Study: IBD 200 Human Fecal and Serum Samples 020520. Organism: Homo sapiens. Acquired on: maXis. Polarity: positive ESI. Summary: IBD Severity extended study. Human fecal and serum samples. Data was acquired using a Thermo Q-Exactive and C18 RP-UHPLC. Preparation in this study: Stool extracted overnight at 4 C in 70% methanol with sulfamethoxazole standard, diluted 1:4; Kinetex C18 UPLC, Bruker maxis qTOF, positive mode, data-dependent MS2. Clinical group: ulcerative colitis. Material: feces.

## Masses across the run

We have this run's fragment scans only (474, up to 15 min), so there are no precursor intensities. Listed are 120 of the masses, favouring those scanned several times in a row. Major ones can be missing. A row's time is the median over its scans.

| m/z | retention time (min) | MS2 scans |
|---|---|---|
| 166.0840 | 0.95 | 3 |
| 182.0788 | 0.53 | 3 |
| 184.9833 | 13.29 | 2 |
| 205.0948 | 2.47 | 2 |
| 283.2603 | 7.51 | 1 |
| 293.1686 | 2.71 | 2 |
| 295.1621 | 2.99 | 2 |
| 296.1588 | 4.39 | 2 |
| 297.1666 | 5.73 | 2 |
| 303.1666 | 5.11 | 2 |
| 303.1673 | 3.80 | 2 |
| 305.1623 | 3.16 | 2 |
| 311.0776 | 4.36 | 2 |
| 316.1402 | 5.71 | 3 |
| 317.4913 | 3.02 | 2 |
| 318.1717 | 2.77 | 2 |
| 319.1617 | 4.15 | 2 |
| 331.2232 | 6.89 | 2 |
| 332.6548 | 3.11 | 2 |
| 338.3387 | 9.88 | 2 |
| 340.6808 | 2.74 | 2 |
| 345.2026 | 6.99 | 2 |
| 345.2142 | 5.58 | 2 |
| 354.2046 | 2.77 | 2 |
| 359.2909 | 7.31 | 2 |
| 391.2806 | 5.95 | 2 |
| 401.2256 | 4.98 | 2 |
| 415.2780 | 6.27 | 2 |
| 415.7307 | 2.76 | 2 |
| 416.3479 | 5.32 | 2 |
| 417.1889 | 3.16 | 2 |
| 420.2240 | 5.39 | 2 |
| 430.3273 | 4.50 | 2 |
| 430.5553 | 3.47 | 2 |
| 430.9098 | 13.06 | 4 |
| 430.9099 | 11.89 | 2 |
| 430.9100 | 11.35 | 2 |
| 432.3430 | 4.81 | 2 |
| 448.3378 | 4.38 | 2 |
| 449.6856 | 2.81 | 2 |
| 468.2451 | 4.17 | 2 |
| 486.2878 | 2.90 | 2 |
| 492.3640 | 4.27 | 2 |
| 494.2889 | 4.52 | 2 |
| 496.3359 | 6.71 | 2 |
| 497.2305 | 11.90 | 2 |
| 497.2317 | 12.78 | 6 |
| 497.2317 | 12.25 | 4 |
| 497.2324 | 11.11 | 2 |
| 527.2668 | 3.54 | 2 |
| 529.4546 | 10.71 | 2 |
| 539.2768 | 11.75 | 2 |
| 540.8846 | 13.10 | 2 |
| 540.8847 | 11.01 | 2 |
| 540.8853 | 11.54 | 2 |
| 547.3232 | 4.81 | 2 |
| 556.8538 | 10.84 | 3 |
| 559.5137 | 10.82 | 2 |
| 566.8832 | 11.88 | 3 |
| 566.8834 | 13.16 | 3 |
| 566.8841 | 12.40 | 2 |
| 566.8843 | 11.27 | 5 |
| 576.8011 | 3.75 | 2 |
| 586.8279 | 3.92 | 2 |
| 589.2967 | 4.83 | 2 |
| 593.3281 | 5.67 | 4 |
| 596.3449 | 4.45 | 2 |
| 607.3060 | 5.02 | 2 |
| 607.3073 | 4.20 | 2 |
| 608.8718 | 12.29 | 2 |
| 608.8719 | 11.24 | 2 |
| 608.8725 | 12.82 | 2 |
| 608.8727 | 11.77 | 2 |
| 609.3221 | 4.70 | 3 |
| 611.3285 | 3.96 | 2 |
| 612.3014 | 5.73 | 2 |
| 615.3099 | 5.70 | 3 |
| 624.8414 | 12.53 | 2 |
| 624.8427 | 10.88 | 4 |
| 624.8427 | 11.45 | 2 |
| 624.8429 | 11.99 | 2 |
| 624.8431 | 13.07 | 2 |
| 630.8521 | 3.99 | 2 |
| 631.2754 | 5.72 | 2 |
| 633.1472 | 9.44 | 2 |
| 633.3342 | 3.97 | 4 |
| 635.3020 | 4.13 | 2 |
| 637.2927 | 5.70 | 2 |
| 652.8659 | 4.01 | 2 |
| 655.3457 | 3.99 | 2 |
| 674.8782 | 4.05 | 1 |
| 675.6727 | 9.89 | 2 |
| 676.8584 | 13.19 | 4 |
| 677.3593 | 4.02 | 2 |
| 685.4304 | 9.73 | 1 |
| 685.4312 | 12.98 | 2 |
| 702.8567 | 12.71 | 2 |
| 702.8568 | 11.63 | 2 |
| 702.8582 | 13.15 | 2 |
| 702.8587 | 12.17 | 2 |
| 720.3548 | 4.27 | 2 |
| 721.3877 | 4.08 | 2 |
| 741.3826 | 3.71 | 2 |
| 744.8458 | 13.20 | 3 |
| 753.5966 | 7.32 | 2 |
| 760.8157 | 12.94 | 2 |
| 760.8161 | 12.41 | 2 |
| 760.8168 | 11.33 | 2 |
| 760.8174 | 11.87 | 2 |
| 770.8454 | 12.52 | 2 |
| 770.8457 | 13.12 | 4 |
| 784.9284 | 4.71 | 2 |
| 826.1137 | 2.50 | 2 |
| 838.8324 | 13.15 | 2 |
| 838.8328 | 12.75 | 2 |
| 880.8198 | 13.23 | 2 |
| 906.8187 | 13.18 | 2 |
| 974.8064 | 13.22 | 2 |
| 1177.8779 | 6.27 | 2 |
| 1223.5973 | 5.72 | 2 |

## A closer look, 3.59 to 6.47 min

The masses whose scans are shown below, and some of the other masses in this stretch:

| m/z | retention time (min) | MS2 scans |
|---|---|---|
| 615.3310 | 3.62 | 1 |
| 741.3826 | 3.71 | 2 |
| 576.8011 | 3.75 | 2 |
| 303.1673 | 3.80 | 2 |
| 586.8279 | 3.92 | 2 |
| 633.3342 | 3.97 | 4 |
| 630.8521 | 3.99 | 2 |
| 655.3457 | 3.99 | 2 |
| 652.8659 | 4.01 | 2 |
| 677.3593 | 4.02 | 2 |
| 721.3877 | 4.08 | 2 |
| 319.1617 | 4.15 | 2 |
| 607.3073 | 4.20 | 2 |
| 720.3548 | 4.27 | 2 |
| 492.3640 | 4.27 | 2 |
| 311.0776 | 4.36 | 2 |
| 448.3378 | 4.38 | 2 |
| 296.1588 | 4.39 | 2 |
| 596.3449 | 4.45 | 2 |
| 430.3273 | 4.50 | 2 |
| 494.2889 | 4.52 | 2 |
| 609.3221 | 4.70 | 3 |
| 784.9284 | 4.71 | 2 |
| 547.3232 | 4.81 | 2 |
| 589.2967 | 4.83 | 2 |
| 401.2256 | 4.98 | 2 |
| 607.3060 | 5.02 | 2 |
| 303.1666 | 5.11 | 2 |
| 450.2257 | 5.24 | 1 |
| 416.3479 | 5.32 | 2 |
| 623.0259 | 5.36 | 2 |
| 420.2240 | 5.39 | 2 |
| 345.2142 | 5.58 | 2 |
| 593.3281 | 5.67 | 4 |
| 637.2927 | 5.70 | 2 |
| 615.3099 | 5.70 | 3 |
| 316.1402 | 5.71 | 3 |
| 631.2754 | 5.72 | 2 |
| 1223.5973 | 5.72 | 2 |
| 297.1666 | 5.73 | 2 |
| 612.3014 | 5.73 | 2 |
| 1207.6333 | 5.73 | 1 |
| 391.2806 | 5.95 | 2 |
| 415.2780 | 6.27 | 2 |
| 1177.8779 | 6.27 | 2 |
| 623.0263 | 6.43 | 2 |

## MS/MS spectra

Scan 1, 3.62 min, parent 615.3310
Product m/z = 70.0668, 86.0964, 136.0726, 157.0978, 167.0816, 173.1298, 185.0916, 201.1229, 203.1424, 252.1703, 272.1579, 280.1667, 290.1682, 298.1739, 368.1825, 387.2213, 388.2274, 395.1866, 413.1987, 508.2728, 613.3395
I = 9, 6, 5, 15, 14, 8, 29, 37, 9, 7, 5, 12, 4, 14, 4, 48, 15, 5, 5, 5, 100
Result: Ion C27H47N6O10+, likely [M+H]+ of C27H46N6O10; structure open. Likely class: Polypeptides.

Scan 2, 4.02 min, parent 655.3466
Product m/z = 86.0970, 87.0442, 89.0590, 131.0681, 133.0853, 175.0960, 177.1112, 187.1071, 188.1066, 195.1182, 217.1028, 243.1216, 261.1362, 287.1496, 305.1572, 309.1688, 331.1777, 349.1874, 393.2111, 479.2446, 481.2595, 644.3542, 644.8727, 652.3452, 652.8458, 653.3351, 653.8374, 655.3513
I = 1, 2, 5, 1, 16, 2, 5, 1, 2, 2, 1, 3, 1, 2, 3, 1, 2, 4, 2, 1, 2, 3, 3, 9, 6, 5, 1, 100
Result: Best ion formula, uncertain: C28H56NaO15+. A better scan would help confirm this.
Candidates for C28H56O15 [M+Na]+, with the chance of each:
  COC(=O)CCOCCOCCOCCOCCOCCOCCOCCOCCOCCOCCOCCOCCO, p=0.28
  something else, p=0.72

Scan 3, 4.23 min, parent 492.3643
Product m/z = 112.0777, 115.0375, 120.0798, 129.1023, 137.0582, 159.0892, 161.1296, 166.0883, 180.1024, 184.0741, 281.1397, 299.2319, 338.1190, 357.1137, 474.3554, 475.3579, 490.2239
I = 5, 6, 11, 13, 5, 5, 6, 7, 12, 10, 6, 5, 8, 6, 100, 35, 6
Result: Ion C29H50NO5+, likely [M+H]+ of C29H49NO5; structure open. A better scan would help confirm this.

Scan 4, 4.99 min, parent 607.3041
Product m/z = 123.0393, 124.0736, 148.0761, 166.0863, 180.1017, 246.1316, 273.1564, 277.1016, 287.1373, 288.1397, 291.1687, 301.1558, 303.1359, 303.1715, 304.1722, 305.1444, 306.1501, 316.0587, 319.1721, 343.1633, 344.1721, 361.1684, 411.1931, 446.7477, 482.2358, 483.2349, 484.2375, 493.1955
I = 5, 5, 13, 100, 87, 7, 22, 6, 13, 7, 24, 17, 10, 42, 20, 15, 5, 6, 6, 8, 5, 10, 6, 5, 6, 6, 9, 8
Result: Best ion formula, uncertain: C30H48NaO11+. This ion alone may not settle the call. Much of the strong signal is not assigned to this ion.

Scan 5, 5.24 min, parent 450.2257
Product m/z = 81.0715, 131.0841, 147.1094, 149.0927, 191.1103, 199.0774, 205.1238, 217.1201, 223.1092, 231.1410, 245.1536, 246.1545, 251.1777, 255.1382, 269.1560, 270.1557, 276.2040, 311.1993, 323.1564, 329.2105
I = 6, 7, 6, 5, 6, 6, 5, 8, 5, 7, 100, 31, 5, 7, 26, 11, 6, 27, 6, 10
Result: Best ion formula, uncertain: C24H36NO5S+.

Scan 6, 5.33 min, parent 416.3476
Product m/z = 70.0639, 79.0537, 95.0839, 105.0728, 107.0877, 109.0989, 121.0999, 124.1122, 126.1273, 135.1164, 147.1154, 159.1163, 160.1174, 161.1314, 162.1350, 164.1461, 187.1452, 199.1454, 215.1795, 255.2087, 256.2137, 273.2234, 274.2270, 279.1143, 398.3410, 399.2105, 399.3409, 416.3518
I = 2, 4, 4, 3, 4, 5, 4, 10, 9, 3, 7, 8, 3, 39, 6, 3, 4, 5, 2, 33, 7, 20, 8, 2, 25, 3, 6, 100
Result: Fragment formulas: 398.3410 C27H44NO+, 273.2234 C19H29O+, 255.2087 C19H27+, 161.1314 C12H17+. Likely Tomatidine, CC1CCC2(NC1)OC1CC3C4CCC5CC(O)CCC5(C)C4CCC3(C)C1C2C (C27H45NO2, [M+H]+). Likely class: Steroids and steroid derivatives.
Candidates for C27H45NO2 [M+H]+, with the chance of each:
  Tomatidine, CC1CCC2(NC1)OC1CC3C4CCC5CC(O)CCC5(C)C4CCC3(C)C1C2C, p=0.87
  something else, p=0.13

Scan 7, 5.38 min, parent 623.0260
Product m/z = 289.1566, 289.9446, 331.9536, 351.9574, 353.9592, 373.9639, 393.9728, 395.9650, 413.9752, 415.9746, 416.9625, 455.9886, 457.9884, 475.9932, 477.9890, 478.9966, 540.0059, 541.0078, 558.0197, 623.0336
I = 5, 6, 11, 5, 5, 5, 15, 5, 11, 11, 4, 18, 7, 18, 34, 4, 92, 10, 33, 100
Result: Likely inorganic or metal-containing ion.

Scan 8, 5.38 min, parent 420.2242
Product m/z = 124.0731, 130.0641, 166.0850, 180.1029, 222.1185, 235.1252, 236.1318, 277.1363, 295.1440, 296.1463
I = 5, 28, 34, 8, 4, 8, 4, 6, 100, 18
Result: Fragments: 295.1440 C18H19N2O2+, 277.1363 C18H17N2O+, 235.1252 C16H15N2+, 180.1029 C10H14NO2+, 166.0850 C9H12NO2+, 130.0641 C9H8N+. Best ion formula, uncertain: C25H30N3O3+.

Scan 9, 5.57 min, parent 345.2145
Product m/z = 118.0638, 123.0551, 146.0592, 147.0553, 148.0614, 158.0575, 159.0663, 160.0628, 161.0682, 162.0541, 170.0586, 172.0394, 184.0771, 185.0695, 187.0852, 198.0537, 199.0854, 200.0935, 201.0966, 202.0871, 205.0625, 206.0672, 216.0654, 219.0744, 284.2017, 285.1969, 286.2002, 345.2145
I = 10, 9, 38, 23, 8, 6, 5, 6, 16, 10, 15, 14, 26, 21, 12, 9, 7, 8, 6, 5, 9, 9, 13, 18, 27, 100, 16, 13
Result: Ion C20H29N2O3+, likely [M+H]+ of C20H28N2O3; structure open.

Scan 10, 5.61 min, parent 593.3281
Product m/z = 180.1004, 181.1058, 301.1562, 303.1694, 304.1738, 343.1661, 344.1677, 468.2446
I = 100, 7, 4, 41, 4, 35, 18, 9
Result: [M+H]+ of C33H44N4O6; best candidate, uncertain: Urobilinogen, CCC1=C(C)C(Cc2[nH]c(Cc3[nH]c(CC4NC(=O)C(C)=C4CC)c(C)c3CCC(=O)O)c(CCC(=O)O)c2C)NC1=O. Likely class: Tetrapyrroles and derivatives.
Candidates for C33H44N4O6 [M+H]+, with the chance of each:
  Urobilinogen, CCC1=C(C)C(Cc2[nH]c(Cc3[nH]c(CC4NC(=O)C(C)=C4CC)c(C)c3CCC(=O)O)c(CCC(=O)O)c2C)NC1=O, p=0.64
  CCC1=C(C)C(Cc2[nH]c(Cc3[nH]c(CC4NC(=O)C(CC)=C4C)c(C)c3CCC(=O)O)c(CCC(=O)O)c2C)NC1=O, p=0.06
  something else, p=0.30

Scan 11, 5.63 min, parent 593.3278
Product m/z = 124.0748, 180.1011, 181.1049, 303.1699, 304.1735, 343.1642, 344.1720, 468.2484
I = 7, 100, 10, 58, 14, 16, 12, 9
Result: [M+H]+ of C33H44N4O6; best candidate, uncertain: Urobilinogen, CCC1=C(C)C(Cc2[nH]c(Cc3[nH]c(CC4NC(=O)C(C)=C4CC)c(C)c3CCC(=O)O)c(CCC(=O)O)c2C)NC1=O. Likely class: Tetrapyrroles and derivatives. A better scan would help confirm this.
Candidates for C33H44N4O6 [M+H]+, with the chance of each:
  Urobilinogen, CCC1=C(C)C(Cc2[nH]c(Cc3[nH]c(CC4NC(=O)C(C)=C4CC)c(C)c3CCC(=O)O)c(CCC(=O)O)c2C)NC1=O, p=0.58
  CCC1=C(C)C(Cc2[nH]c(Cc3[nH]c(CC4NC(=O)C(CC)=C4C)c(C)c3CCC(=O)O)c(CCC(=O)O)c2C)NC1=O, p=0.05
  something else, p=0.37

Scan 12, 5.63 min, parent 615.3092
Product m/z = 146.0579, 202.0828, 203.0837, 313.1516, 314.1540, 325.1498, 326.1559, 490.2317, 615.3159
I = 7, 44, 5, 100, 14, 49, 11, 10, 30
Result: Comes out with scan 10, and the two masses fit one molecule, C33H44N4O6, as [M+H]+ there and [M+Na]+ here. Likely Urobilinogen, CCC1=C(C)C(Cc2[nH]c(Cc3[nH]c(CC4NC(=O)C(C)=C4CC)c(C)c3CCC(=O)O)c(CCC(=O)O)c2C)NC1=O (C33H44N4O6, [M+Na]+). Likely class: Tetrapyrroles and derivatives.
Candidates for C33H44N4O6 [M+Na]+, with the chance of each:
  Urobilinogen, CCC1=C(C)C(Cc2[nH]c(Cc3[nH]c(CC4NC(=O)C(C)=C4CC)c(C)c3CCC(=O)O)c(CCC(=O)O)c2C)NC1=O, p=0.72
  CCC1=C(C)C(Cc2[nH]c(Cc3[nH]c(CC4NC(=O)C(CC)=C4C)c(C)c3CCC(=O)O)c(CCC(=O)O)c2C)NC1=O, p=0.08
  something else, p=0.20

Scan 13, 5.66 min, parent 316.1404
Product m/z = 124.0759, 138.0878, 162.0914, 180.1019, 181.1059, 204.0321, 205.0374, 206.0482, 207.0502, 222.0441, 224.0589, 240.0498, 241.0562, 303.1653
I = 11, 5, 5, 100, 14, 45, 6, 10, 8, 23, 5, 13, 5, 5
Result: Probably not a sample metabolite as such: calcium adduct ion, CaC13H26NO5+.

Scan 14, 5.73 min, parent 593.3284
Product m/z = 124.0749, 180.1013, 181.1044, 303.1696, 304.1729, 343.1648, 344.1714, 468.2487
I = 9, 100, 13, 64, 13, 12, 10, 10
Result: Appears at about the same time as scan 12, and the two masses fit one molecule, C33H44N4O6, as [M+Na]+ there and [M+H]+ here. The ion is then C33H45N4O6+.
Candidates for C33H44N4O6 [M+H]+, with the chance of each:
  Urobilinogen, CCC1=C(C)C(Cc2[nH]c(Cc3[nH]c(CC4NC(=O)C(C)=C4CC)c(C)c3CCC(=O)O)c(CCC(=O)O)c2C)NC1=O, p=0.43
  CCC1=C(C)C(Cc2[nH]c(Cc3[nH]c(CC4NC(=O)C(CC)=C4C)c(C)c3CCC(=O)O)c(CCC(=O)O)c2C)NC1=O, p=0.04
  something else, p=0.53

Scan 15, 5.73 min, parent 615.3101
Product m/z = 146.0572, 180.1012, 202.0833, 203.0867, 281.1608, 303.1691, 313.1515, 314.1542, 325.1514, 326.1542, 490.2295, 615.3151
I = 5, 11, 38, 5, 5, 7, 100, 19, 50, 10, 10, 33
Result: Appears at about the same time as scan 10, and together they fit one molecule, C33H44N4O6, as [M+H]+ there and [M+Na]+ here. [M+Na]+ of C33H44N4O6; best candidate, uncertain: Urobilinogen, CCC1=C(C)C(Cc2[nH]c(Cc3[nH]c(CC4NC(=O)C(C)=C4CC)c(C)c3CCC(=O)O)c(CCC(=O)O)c2C)NC1=O. Likely class: Tetrapyrroles and derivatives.
Candidates for C33H44N4O6 [M+Na]+, with the chance of each:
  Urobilinogen, CCC1=C(C)C(Cc2[nH]c(Cc3[nH]c(CC4NC(=O)C(C)=C4CC)c(C)c3CCC(=O)O)c(CCC(=O)O)c2C)NC1=O, p=0.56
  CCC1=C(C)C(Cc2[nH]c(Cc3[nH]c(CC4NC(=O)C(CC)=C4C)c(C)c3CCC(=O)O)c(CCC(=O)O)c2C)NC1=O, p=0.16
  something else, p=0.28

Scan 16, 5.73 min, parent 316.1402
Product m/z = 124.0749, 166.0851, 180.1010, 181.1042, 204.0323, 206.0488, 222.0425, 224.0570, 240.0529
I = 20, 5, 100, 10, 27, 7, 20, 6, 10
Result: Probably not a sample metabolite as such: calcium adduct ion, CaC13H26NO5+.

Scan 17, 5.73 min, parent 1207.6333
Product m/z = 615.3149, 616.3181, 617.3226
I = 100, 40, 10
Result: Comes out with scan 12, and together they fit one molecule, C33H44N4O6, as [M+Na]+ there and [2M+Na]+ here. That would make the ion C66H88N8NaO12+.

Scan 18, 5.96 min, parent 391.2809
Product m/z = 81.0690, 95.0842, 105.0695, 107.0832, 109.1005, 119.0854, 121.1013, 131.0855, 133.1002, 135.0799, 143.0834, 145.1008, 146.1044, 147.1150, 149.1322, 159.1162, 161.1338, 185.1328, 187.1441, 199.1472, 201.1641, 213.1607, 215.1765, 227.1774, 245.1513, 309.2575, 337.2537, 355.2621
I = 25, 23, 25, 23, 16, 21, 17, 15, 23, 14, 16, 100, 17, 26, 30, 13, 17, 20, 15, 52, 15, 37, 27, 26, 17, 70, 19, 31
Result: Assigned product ions: 309.2575 C23H33+, 199.1472 C15H19+, 145.1008 C11H13+. [M+H]+ of C24H38O4; best candidate, uncertain: 12-Ketolithocholic acid, CC(CCC(=O)O)C1CCC2C3CCC4CC(O)CCC4(C)C3CC(=O)C12C. Likely class: Steroids and steroid derivatives.
Candidates for C24H38O4 [M+H]+, with the chance of each:
  12-Ketolithocholic acid, CC(CCC(=O)O)C1CCC2C3CCC4CC(O)CCC4(C)C3CC(=O)C12C, p=0.55
  CC(CC(O)C(=O)O)C1CCC2C3CCC4CCCCC4(C)C3CC(=O)C12C, p=0.05
  7beta-Hydroxy-12-oxo-5beta-cholan-24-oic Acid, CC(CCC(=O)O)C1CCC2C3C(O)CC4CCCCC4(C)C3CC(=O)C12C, p=0.04
  something else, p=0.36

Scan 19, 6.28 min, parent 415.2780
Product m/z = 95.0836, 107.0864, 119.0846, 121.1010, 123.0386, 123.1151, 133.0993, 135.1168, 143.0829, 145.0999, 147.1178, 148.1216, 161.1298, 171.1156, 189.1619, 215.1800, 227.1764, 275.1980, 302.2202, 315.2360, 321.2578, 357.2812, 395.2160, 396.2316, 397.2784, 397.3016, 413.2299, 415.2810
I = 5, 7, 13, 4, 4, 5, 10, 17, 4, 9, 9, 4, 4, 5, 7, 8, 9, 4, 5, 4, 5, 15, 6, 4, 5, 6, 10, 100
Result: Peaks explained: 357.2812 C24H37O2+, 147.1178 C11H15+, 135.1168 C10H15+. Best ion formula, uncertain: C24H40NaO4+.

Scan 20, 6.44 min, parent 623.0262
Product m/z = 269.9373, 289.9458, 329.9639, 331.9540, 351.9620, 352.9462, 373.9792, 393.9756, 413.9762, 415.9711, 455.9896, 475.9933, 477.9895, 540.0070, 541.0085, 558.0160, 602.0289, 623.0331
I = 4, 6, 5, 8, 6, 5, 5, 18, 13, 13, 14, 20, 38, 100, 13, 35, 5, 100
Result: Likely inorganic or metal-containing ion. A better scan would help confirm this.

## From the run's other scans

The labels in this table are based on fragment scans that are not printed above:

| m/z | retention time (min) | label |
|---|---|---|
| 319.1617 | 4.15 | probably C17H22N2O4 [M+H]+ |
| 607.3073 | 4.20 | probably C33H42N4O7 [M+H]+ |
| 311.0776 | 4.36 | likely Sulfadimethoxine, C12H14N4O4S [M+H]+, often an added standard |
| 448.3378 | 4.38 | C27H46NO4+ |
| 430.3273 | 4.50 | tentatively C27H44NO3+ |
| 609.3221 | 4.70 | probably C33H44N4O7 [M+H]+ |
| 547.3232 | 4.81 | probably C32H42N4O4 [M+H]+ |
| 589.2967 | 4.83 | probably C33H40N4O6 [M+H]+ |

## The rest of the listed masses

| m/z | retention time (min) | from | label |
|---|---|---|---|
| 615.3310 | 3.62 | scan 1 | probably C27H46N6O10 [M+H]+ |
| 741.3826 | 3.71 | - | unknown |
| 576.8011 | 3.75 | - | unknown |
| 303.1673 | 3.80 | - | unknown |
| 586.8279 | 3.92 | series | probably a PEG-type polymer or detergent, in a series 44.026 Da apart in neutral mass |
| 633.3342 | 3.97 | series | probably a PEG-type polymer or detergent, in a series 44.026 Da apart in neutral mass |
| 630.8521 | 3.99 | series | probably a PEG-type polymer or detergent, in a series 44.026 Da apart in neutral mass |
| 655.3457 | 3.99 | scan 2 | tentatively C28H56NaO15+, in a PEG-type series, so probably a contaminant |
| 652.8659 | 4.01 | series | probably a PEG-type polymer or detergent, in a series 44.026 Da apart in neutral mass |
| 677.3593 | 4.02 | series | probably a PEG-type polymer or detergent, in a series 44.026 Da apart in neutral mass |
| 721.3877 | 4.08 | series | probably a PEG-type polymer or detergent, in a series 44.026 Da apart in neutral mass |
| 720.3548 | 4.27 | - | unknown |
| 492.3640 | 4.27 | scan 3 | probably C29H49NO5 [M+H]+ |
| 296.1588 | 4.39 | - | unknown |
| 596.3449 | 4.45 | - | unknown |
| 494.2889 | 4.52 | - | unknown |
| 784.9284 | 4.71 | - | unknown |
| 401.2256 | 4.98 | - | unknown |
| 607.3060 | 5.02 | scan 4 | tentatively C30H48NaO11+ (the spectrum may be mixed) |
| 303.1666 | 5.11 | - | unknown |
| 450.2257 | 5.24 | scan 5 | tentatively C24H36NO5S+ |
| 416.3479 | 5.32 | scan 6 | likely Tomatidine, C27H45NO2 [M+H]+ |
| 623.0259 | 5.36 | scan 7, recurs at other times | probably an inorganic or metal-containing ion (perhaps background, or a peak's tail) |
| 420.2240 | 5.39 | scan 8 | tentatively C25H30N3O3+ |
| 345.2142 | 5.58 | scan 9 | probably C20H28N2O3 [M+H]+ |
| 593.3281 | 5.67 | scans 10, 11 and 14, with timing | probably [M+H]+ of the molecule that gives 615.3099 (likely Urobilinogen) |
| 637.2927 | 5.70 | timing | probably [M+2Na-H]+ of the molecule that gives 615.3099 (likely Urobilinogen) |
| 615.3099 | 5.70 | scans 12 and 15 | likely Urobilinogen, C33H44N4O6 [M+Na]+ |
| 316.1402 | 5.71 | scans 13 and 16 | probably a calcium adduct ion |
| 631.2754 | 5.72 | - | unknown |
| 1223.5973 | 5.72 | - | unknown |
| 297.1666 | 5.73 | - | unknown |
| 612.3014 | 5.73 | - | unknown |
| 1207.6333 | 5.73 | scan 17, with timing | probably [2M+Na]+ of the molecule that gives 615.3099 (likely Urobilinogen) |
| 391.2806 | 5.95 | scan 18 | tentatively 12-Ketolithocholic acid, C24H38O4 [M+H]+ |
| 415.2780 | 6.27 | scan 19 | tentatively C24H40NaO4+ |
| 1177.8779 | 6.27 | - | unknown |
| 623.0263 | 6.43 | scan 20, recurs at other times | probably an inorganic or metal-containing ion (perhaps background, or a peak's tail) |

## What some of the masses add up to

- At 5.70 min, 4 masses probably come from one molecule, likely Urobilinogen (C33H44N4O6): 615.3099 [M+Na]+, 593.3281 [M+H]+, 637.2927 [M+2Na-H]+ and 1207.6333 [2M+Na]+.